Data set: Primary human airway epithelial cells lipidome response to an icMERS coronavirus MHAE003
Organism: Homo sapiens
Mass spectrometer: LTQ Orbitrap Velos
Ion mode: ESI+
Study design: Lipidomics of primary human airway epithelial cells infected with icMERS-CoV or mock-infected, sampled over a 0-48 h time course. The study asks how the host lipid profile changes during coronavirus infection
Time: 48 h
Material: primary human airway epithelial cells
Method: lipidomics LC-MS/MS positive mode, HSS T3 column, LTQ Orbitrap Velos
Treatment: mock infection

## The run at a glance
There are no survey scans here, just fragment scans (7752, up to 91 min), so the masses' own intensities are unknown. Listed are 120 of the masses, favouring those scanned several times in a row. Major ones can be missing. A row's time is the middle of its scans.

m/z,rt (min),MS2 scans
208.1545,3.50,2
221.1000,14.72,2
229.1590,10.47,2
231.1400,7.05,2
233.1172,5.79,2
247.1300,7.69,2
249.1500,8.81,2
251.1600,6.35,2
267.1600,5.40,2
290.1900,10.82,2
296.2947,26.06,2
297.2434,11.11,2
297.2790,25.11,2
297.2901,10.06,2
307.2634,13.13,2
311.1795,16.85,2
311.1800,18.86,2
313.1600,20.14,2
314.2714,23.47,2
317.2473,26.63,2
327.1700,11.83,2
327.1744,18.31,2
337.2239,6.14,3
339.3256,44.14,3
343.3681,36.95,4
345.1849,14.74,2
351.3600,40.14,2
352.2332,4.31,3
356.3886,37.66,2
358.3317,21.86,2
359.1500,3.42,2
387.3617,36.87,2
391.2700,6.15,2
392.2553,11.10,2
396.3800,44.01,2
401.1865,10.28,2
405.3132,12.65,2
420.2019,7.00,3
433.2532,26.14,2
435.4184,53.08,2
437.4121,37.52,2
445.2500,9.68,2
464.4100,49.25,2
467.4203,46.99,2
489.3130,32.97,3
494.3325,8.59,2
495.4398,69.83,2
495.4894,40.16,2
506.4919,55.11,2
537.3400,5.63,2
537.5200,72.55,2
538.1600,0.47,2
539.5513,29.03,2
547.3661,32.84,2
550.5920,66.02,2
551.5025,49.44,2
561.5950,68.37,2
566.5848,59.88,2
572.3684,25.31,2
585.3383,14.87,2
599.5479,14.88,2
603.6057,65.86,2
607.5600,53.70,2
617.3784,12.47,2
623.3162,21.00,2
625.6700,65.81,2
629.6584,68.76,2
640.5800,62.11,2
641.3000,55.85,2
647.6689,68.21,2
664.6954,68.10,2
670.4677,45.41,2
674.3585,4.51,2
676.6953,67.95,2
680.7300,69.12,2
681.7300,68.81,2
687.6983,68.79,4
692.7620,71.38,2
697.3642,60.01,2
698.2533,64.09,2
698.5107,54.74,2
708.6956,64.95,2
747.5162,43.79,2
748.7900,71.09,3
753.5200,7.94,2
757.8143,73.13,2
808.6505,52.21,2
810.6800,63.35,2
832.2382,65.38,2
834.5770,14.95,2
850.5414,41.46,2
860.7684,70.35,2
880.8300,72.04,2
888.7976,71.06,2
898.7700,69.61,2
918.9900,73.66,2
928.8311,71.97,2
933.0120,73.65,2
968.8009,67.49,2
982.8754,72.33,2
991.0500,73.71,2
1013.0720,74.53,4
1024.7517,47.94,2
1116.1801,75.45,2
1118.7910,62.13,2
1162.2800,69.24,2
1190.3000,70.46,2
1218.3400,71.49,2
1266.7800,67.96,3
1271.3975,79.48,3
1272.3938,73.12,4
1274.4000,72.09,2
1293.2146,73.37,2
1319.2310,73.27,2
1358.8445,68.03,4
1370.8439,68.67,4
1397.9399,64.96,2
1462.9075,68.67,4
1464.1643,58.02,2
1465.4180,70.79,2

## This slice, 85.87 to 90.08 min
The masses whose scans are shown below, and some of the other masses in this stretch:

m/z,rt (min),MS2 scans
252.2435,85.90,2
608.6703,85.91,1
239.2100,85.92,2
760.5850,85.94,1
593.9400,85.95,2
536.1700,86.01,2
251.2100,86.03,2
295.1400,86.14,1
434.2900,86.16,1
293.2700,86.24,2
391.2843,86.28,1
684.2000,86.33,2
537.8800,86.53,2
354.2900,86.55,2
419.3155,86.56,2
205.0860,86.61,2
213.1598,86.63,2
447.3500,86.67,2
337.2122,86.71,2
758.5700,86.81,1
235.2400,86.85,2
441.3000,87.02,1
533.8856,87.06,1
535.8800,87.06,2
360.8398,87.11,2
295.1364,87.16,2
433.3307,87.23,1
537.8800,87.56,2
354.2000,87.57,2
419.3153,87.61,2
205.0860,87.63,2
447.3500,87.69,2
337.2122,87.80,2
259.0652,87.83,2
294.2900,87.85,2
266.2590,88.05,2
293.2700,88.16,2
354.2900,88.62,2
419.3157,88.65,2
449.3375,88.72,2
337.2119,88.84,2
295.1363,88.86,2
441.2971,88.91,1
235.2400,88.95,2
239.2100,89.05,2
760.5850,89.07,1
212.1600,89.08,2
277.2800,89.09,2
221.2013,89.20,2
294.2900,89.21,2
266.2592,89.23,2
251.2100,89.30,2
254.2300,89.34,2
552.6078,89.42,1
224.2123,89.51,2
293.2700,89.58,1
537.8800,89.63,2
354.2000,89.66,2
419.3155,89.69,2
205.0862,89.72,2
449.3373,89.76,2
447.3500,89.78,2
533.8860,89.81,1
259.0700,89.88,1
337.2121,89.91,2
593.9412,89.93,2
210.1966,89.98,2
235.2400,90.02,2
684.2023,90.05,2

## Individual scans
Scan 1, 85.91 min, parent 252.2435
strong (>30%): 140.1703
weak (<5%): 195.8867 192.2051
The ion is C15H30N3+. This scan alone may not settle the call. Some main peaks are unassigned, so the spectrum may be mixed.

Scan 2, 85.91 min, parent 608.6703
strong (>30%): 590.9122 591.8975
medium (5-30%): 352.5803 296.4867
Ion formula probably C41H86NO+. This scan alone may not settle the call.

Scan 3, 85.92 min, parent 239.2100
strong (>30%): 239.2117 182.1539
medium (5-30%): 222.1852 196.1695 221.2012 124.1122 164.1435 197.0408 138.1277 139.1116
Likely formula C14H26N2O ([M+H]+, ion C14H27N2O+). (p = 0.70).
Assigned peaks:
  m/z 239.2117 C14H27N2O+ precursor
  m/z 222.1852 C14H24NO+ (NH3 lost)
  m/z 221.2012 C14H25N2+ (H2O lost)
  m/z 196.1695 C12H22NO+ (C2H5N lost)
  m/z 182.1539 C11H20NO+ (C3H7N lost)
  m/z 164.1435 C11H18N+ (C3H9NO lost)
  m/z 139.1116 C9H15O+
  m/z 138.1277 C9H16N+
  m/z 124.1122 C8H14N+

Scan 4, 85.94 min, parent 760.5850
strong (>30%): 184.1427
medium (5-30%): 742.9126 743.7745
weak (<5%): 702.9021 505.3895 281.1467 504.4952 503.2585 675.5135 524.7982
Ion formula probably C42H83NO8P+. This scan alone may not settle the call. Some main peaks are unassigned, so the spectrum may be mixed.

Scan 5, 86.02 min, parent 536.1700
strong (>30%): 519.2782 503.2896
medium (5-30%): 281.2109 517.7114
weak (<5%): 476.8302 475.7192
Reads as siloxane background ion. This scan alone may not settle the call. (p = 0.93)

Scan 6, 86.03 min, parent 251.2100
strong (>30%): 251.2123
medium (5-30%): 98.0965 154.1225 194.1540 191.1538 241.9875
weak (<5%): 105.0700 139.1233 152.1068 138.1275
Formula candidates: C15H27N2O+ 0.82. The first would be C15H26N2O as [M+H]+. Under C15H27N2O+: fragments: 194.1540 C12H20NO+, 191.1538 C12H19N2+, 154.1225 C9H16NO+, 152.1068 C9H14NO+, 139.1233 C8H15N2+, 138.1275 C9H16N+, 105.0700 C8H9+, 98.0965 C6H12N+. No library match.

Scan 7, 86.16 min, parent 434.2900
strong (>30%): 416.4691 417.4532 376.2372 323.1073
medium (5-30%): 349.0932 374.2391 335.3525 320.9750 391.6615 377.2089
Ion formula probably C25H40NO5+. Some main peaks are unassigned, so the spectrum may be mixed.

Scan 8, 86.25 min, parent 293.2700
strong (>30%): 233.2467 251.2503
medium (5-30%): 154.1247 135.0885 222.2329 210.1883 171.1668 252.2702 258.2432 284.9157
The ion is C17H33N4+. This scan alone may not settle the call. Some main peaks are unassigned, so the spectrum may be mixed.

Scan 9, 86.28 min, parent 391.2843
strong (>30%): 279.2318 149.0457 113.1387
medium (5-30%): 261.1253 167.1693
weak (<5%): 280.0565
Ion formula probably C24H39O4+. Some main peaks are unassigned, so the spectrum may be mixed.

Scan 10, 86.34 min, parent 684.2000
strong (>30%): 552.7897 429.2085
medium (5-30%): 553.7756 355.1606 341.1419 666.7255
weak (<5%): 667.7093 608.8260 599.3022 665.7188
Reads as siloxane background ion. This scan alone may not settle the call. (p = 0.93)

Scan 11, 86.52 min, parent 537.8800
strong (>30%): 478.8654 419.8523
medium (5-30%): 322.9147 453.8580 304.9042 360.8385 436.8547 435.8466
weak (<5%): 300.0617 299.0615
Reads as inorganic or metal-containing ion. (p = 0.80)

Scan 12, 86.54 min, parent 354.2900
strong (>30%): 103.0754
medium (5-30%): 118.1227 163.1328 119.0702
Small ions: 119.0702 C5H11O3+, 118.1227 C6H16NO+. Formula: undetermined. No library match.

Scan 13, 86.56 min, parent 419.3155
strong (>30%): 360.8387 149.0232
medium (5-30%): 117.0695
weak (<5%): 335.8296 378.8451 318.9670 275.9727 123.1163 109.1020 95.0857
Likely formula C26H42O4 ([M+H]+, ion C26H43O4+). Some main peaks are unassigned, so the spectrum may be mixed.

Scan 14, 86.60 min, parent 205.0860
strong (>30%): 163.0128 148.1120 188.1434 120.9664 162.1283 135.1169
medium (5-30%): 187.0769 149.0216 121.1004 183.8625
Neutral losses: H2O to 187.0769. Formula: undetermined. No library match.

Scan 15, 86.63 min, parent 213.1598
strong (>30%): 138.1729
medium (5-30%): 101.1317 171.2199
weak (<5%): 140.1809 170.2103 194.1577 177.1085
The ion is C11H21N2O2+. This scan alone may not settle the call. Some main peaks are unassigned, so the spectrum may be mixed.

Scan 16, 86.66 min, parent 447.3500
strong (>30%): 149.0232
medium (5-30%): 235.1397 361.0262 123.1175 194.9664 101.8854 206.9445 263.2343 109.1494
Small ions: 123.1175 C9H15+. Formula candidates: C25H51O4S+ 0.10. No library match.

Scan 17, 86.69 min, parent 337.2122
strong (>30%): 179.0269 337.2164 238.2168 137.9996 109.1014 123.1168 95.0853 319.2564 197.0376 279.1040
Small ions: 123.1168 C9H15+, 109.1014 C8H13+, 95.0853 C7H11+. Formula: undetermined. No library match.

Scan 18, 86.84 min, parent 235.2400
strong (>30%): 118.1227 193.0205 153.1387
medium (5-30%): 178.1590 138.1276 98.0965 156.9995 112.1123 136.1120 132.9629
The ion at 118.1227 would be the monomer if this is a proton-bound dimer. Small ions: 118.1227 C6H16NO+. Formula: undetermined. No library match.

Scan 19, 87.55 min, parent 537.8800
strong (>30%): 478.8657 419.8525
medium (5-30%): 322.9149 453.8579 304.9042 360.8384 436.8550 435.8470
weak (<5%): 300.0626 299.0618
Reads as inorganic or metal-containing ion. (p = 0.80)

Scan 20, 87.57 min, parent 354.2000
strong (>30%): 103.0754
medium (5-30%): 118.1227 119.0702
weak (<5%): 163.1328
Small ions: 119.0702 C5H11O3+, 118.1227 C6H16NO+. Formula candidates: C17H28N3O5+ 0.09. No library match.

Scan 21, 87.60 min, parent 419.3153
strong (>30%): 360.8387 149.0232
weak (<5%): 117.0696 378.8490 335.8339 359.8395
Likely formula C26H42O4 ([M+H]+, ion C26H43O4+). Some main peaks are unassigned, so the spectrum may be mixed.

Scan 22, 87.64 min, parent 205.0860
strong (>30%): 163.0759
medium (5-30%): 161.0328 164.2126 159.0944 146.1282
Likely formula C12H12O3 ([M+H]+, ion C12H13O3+). (p = 0.72).
Assigned peaks:
  m/z 163.0759 C10H11O2+ (C2H2O lost)
Structure candidates for C12H12O3 [M+H]+, most likely first:
  1-(3,5-diacetylphenyl)ethanone, CC(=O)c1cc(C(C)=O)cc(C(C)=O)c1 0.14
  (2-acetyl-4-ethenylphenyl) acetate, C=Cc1ccc(OC(C)=O)c(C(C)=O)c1 0.03
  other 0.83

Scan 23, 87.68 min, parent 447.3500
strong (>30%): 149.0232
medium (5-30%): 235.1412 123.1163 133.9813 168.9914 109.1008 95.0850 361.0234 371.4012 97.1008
Small ions: 123.1163 C9H15+, 109.1008 C8H13+, 97.1008 C7H13+, 95.0850 C7H11+. Formula candidates: C25H51O4S+ 0.09. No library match.

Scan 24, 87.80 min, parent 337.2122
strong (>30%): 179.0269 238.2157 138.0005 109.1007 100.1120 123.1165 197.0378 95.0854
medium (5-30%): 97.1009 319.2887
Small ions: 123.1165 C9H15+, 109.1007 C8H13+, 100.1120 C6H14N+, 97.1009 C7H13+, 95.0854 C7H11+. Formula: undetermined. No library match.

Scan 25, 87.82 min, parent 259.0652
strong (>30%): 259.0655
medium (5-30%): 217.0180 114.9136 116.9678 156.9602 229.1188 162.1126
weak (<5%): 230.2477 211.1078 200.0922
Neutral losses: C3H6 to 217.0180. Formula: undetermined. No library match.

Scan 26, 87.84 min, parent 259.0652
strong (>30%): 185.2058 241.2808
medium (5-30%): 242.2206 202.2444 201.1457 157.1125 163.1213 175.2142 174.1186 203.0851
Formula: undetermined. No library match.

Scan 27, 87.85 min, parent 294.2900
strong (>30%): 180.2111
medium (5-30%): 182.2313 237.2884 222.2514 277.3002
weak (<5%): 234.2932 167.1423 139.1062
The ion is C18H36N3+. This scan alone may not settle the call. Some main peaks are unassigned, so the spectrum may be mixed.

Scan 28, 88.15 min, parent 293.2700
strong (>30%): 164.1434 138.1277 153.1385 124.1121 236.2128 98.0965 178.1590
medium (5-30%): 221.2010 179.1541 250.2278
Likely formula C17H32N4 ([M+H]+, ion C17H33N4+). (p = 0.94).
Assigned peaks:
  m/z 250.2278 C15H28N3+ (C2H5N lost)
  m/z 236.2128 C14H26N3+ (C3H7N lost)
  m/z 221.2010 C14H25N2+ (C3H8N2 lost)
  m/z 179.1541 C11H19N2+
  m/z 178.1590 C12H20N+
  m/z 164.1434 C11H18N+
  m/z 153.1385 C9H17N2+
  m/z 138.1277 C9H16N+
  m/z 124.1121 C8H14N+
  m/z 98.0965 C6H12N+

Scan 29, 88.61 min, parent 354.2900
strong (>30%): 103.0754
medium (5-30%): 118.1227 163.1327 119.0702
Small ions: 119.0702 C5H11O3+, 118.1227 C6H16NO+. Formula: undetermined. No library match.

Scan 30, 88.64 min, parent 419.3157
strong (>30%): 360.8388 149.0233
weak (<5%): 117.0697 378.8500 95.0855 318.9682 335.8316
Ion formula probably C26H43O4+. This scan alone may not settle the call. Some main peaks are unassigned, so the spectrum may be mixed.

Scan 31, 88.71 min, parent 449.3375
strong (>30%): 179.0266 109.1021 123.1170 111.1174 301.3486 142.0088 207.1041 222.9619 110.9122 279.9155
Ion formula probably C26H45N2O4+. This scan alone may not settle the call.

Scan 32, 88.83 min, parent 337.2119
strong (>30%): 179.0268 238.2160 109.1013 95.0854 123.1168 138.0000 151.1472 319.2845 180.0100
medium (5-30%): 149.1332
Small ions: 149.1332 C11H17+, 123.1168 C9H15+, 109.1013 C8H13+, 95.0854 C7H11+. Formula: undetermined. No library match.

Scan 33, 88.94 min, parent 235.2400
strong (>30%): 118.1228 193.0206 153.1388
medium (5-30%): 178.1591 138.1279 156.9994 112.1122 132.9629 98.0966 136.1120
The ion at 118.1228 would be the monomer if this is a proton-bound dimer. Small ions: 118.1228 C6H16NO+. Formula: undetermined. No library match.

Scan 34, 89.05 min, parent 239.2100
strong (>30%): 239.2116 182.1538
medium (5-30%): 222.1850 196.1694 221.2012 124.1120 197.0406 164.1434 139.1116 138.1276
Likely formula C14H26N2O ([M+H]+, ion C14H27N2O+). (p = 0.70).
Assigned peaks:
  m/z 239.2116 C14H27N2O+ precursor
  m/z 222.1850 C14H24NO+ (NH3 lost)
  m/z 221.2012 C14H25N2+ (H2O lost)
  m/z 196.1694 C12H22NO+ (C2H5N lost)
  m/z 182.1538 C11H20NO+ (C3H7N lost)
  m/z 164.1434 C11H18N+ (C3H9NO lost)
  m/z 139.1116 C9H15O+
  m/z 138.1276 C9H16N+
  m/z 124.1120 C8H14N+

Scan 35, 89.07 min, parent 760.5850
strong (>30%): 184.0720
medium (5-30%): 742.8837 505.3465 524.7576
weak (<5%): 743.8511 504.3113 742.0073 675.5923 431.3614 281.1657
PC 34:1, C42H82NO8P, [M+H]+; phosphatidylcholine by its class-specific fragments. Only the total of carbons and double bonds is known.

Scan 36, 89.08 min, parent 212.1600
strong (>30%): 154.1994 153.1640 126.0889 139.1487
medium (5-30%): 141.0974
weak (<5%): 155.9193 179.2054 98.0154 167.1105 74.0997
Small ions: 153.1640 C11H21+, 139.1487 C10H19+. Formula: undetermined. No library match.

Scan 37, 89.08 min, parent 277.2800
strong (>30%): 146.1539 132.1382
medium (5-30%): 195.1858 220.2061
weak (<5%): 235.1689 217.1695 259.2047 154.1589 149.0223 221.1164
Formula: undetermined. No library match.

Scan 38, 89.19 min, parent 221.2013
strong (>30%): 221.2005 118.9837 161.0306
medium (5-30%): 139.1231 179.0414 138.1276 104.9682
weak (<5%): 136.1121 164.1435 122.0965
Small ions: 164.1435 C11H18N+, 139.1231 C8H15N2+, 138.1276 C9H16N+, 136.1121 C9H14N+, 122.0965 C8H12N+. Formula: undetermined. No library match.

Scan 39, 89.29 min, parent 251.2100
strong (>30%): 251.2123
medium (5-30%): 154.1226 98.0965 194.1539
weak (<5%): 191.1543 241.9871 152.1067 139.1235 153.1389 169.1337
Formula candidates: C15H27N2O+ 0.63. The first would be C15H26N2O as [M+H]+. Under C15H27N2O+: peaks explained: 194.1539 C12H20NO+, 191.1543 C12H19N2+, 169.1337 C9H17N2O+, 154.1226 C9H16NO+, 153.1389 C9H17N2+, 152.1067 C9H14NO+, 139.1235 C8H15N2+, 98.0965 C6H12N+. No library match.

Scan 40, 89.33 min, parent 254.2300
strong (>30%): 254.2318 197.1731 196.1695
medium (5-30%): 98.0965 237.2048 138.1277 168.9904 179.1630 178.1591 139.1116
Ion formula probably C15H29N2O+. What was isolated is the M+1 isotope of that ion.

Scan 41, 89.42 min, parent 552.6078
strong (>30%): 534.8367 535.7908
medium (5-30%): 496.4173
Ion formula probably C37H78NO+.

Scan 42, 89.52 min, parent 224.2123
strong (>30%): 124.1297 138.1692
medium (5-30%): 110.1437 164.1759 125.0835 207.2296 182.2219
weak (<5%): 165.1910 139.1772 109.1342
The ion is C13H26N3+. This scan alone may not settle the call. Some main peaks are unassigned, so the spectrum may be mixed.

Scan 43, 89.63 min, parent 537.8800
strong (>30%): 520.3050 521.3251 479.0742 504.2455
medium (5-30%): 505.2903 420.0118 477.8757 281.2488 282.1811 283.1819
Reads as inorganic or metal-containing ion. This scan alone may not settle the call. (p = 0.78)

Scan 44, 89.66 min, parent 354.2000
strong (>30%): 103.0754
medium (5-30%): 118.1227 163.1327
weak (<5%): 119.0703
Small ions: 163.1327 C8H19O3+, 118.1227 C6H16NO+. Formula candidates: C17H28N3O5+ 0.10. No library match.

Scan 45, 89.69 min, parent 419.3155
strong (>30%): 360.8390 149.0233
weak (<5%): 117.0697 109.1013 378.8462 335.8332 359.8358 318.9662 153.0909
Likely formula C26H42O4 ([M+H]+, ion C26H43O4+). Some main peaks are unassigned, so the spectrum may be mixed.

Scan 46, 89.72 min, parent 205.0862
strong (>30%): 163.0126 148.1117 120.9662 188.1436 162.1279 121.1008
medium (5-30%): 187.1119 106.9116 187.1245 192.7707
Formula: undetermined. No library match.

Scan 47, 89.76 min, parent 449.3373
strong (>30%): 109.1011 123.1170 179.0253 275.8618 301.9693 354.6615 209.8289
Ion formula probably C26H45N2O4+.

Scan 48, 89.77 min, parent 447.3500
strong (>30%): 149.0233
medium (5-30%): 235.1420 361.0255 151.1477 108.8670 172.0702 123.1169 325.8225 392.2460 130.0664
Small ions: 151.1477 C11H19+, 123.1169 C9H15+. Formula: undetermined. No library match.

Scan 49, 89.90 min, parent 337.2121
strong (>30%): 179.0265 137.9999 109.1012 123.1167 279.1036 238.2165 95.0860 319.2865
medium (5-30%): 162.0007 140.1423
Small ions: 140.1423 C9H18N+, 123.1167 C9H15+, 109.1012 C8H13+, 95.0860 C7H11+. Formula: undetermined. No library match.

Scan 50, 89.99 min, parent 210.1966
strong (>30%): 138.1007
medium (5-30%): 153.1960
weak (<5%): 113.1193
The ion is C12H24N3+. This scan alone may not settle the call. Some main peaks are unassigned, so the spectrum may be mixed.

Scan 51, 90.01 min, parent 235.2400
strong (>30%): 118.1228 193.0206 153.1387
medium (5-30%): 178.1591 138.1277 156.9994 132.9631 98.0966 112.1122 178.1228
The ion at 118.1228 would be the monomer if this is a proton-bound dimer. Small ions: 118.1228 C6H16NO+. Formula: undetermined. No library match.

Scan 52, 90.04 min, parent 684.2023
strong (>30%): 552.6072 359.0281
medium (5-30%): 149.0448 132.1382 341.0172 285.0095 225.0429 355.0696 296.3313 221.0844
Reads as siloxane background ion. (p = 0.95)

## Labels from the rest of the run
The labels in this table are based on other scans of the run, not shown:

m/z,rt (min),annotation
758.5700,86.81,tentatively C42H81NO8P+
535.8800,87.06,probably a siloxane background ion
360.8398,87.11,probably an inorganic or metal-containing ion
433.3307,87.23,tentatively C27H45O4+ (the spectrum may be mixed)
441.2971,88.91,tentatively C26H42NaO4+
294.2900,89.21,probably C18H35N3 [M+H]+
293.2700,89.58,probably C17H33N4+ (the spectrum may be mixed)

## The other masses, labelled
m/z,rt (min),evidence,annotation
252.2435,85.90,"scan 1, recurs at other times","probably C15H30N3+ (the spectrum may be mixed) (perhaps background, or a peak's tail)"
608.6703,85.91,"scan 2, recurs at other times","tentatively C41H86NO+ (perhaps background, or a peak's tail)"
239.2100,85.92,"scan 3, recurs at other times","probably C14H26N2O [M+H]+ (perhaps background, or a peak's tail)"
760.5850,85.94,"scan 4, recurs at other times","tentatively C42H83NO8P+ (the spectrum may be mixed) (perhaps background, or a peak's tail)"
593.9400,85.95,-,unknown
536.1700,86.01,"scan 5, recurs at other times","probably a siloxane background ion (perhaps background, or a peak's tail)"
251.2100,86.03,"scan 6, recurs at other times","unknown (perhaps background, or a peak's tail)"
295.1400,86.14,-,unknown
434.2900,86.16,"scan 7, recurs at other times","tentatively C25H40NO5+ (the spectrum may be mixed) (perhaps background, or a peak's tail)"
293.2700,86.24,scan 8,probably C17H33N4+ (the spectrum may be mixed)
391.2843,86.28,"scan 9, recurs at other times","tentatively C24H39O4+ (the spectrum may be mixed) (perhaps background, or a peak's tail)"
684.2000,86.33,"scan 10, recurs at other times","probably a siloxane background ion (perhaps background, or a peak's tail)"
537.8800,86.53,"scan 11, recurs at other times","probably an inorganic or metal-containing ion (perhaps background, or a peak's tail)"
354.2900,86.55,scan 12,unknown
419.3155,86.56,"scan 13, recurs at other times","probably C26H42O4 [M+H]+ (the spectrum may be mixed) (perhaps background, or a peak's tail)"
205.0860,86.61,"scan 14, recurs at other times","unknown (perhaps background, or a peak's tail)"
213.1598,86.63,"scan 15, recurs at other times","probably C11H21N2O2+ (the spectrum may be mixed) (perhaps background, or a peak's tail)"
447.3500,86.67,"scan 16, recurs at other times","unknown (perhaps background, or a peak's tail)"
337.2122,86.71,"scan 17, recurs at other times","unknown (perhaps background, or a peak's tail)"
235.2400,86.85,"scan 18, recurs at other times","unknown (perhaps background, or a peak's tail)"
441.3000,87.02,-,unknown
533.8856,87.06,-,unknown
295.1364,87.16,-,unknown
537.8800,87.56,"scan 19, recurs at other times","probably an inorganic or metal-containing ion (perhaps background, or a peak's tail)"
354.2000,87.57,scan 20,unknown
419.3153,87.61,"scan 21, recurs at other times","probably C26H42O4 [M+H]+ (the spectrum may be mixed) (perhaps background, or a peak's tail)"
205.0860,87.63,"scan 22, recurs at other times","probably C12H12O3 [M+H]+ (perhaps background, or a peak's tail)"
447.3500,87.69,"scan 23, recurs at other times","unknown (perhaps background, or a peak's tail)"
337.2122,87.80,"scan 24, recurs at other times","unknown (perhaps background, or a peak's tail)"
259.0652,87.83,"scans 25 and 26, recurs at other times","unknown (perhaps background, or a peak's tail)"
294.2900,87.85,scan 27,probably C18H36N3+ (the spectrum may be mixed)
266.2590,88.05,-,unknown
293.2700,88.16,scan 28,probably C17H32N4 [M+H]+
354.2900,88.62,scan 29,unknown
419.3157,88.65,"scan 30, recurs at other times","tentatively C26H43O4+ (the spectrum may be mixed) (perhaps background, or a peak's tail)"
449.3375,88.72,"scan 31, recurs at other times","tentatively C26H45N2O4+ (perhaps background, or a peak's tail)"
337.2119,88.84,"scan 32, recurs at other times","unknown (perhaps background, or a peak's tail)"
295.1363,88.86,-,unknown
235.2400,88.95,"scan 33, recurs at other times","unknown (perhaps background, or a peak's tail)"
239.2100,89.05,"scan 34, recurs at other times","probably C14H26N2O [M+H]+ (perhaps background, or a peak's tail)"
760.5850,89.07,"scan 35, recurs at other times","PC 34:1, C42H82NO8P [M+H]+ (perhaps background, or a peak's tail)"
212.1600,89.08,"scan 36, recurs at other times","unknown (perhaps background, or a peak's tail)"
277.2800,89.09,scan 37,unknown
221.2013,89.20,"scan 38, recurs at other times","unknown (perhaps background, or a peak's tail)"
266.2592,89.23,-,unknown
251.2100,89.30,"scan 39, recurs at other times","unknown (perhaps background, or a peak's tail)"
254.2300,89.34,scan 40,perhaps an isotope peak of C15H29N2O+
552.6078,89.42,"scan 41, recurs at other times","tentatively C37H78NO+ (perhaps background, or a peak's tail)"
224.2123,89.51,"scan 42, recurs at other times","probably C13H26N3+ (the spectrum may be mixed) (perhaps background, or a peak's tail)"
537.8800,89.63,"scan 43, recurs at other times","probably an inorganic or metal-containing ion (perhaps background, or a peak's tail)"
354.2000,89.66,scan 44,unknown
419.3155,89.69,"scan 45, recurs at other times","probably C26H42O4 [M+H]+ (the spectrum may be mixed) (perhaps background, or a peak's tail)"
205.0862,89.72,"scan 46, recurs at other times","unknown (perhaps background, or a peak's tail)"
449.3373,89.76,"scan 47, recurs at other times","tentatively C26H45N2O4+ (perhaps background, or a peak's tail)"
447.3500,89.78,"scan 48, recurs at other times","unknown (perhaps background, or a peak's tail)"
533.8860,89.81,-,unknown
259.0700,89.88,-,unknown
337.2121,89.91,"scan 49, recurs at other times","unknown (perhaps background, or a peak's tail)"
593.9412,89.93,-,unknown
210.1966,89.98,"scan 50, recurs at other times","probably C12H24N3+ (the spectrum may be mixed) (perhaps background, or a peak's tail)"
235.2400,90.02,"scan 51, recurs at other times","unknown (perhaps background, or a peak's tail)"
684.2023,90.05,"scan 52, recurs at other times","probably a siloxane background ion (perhaps background, or a peak's tail)"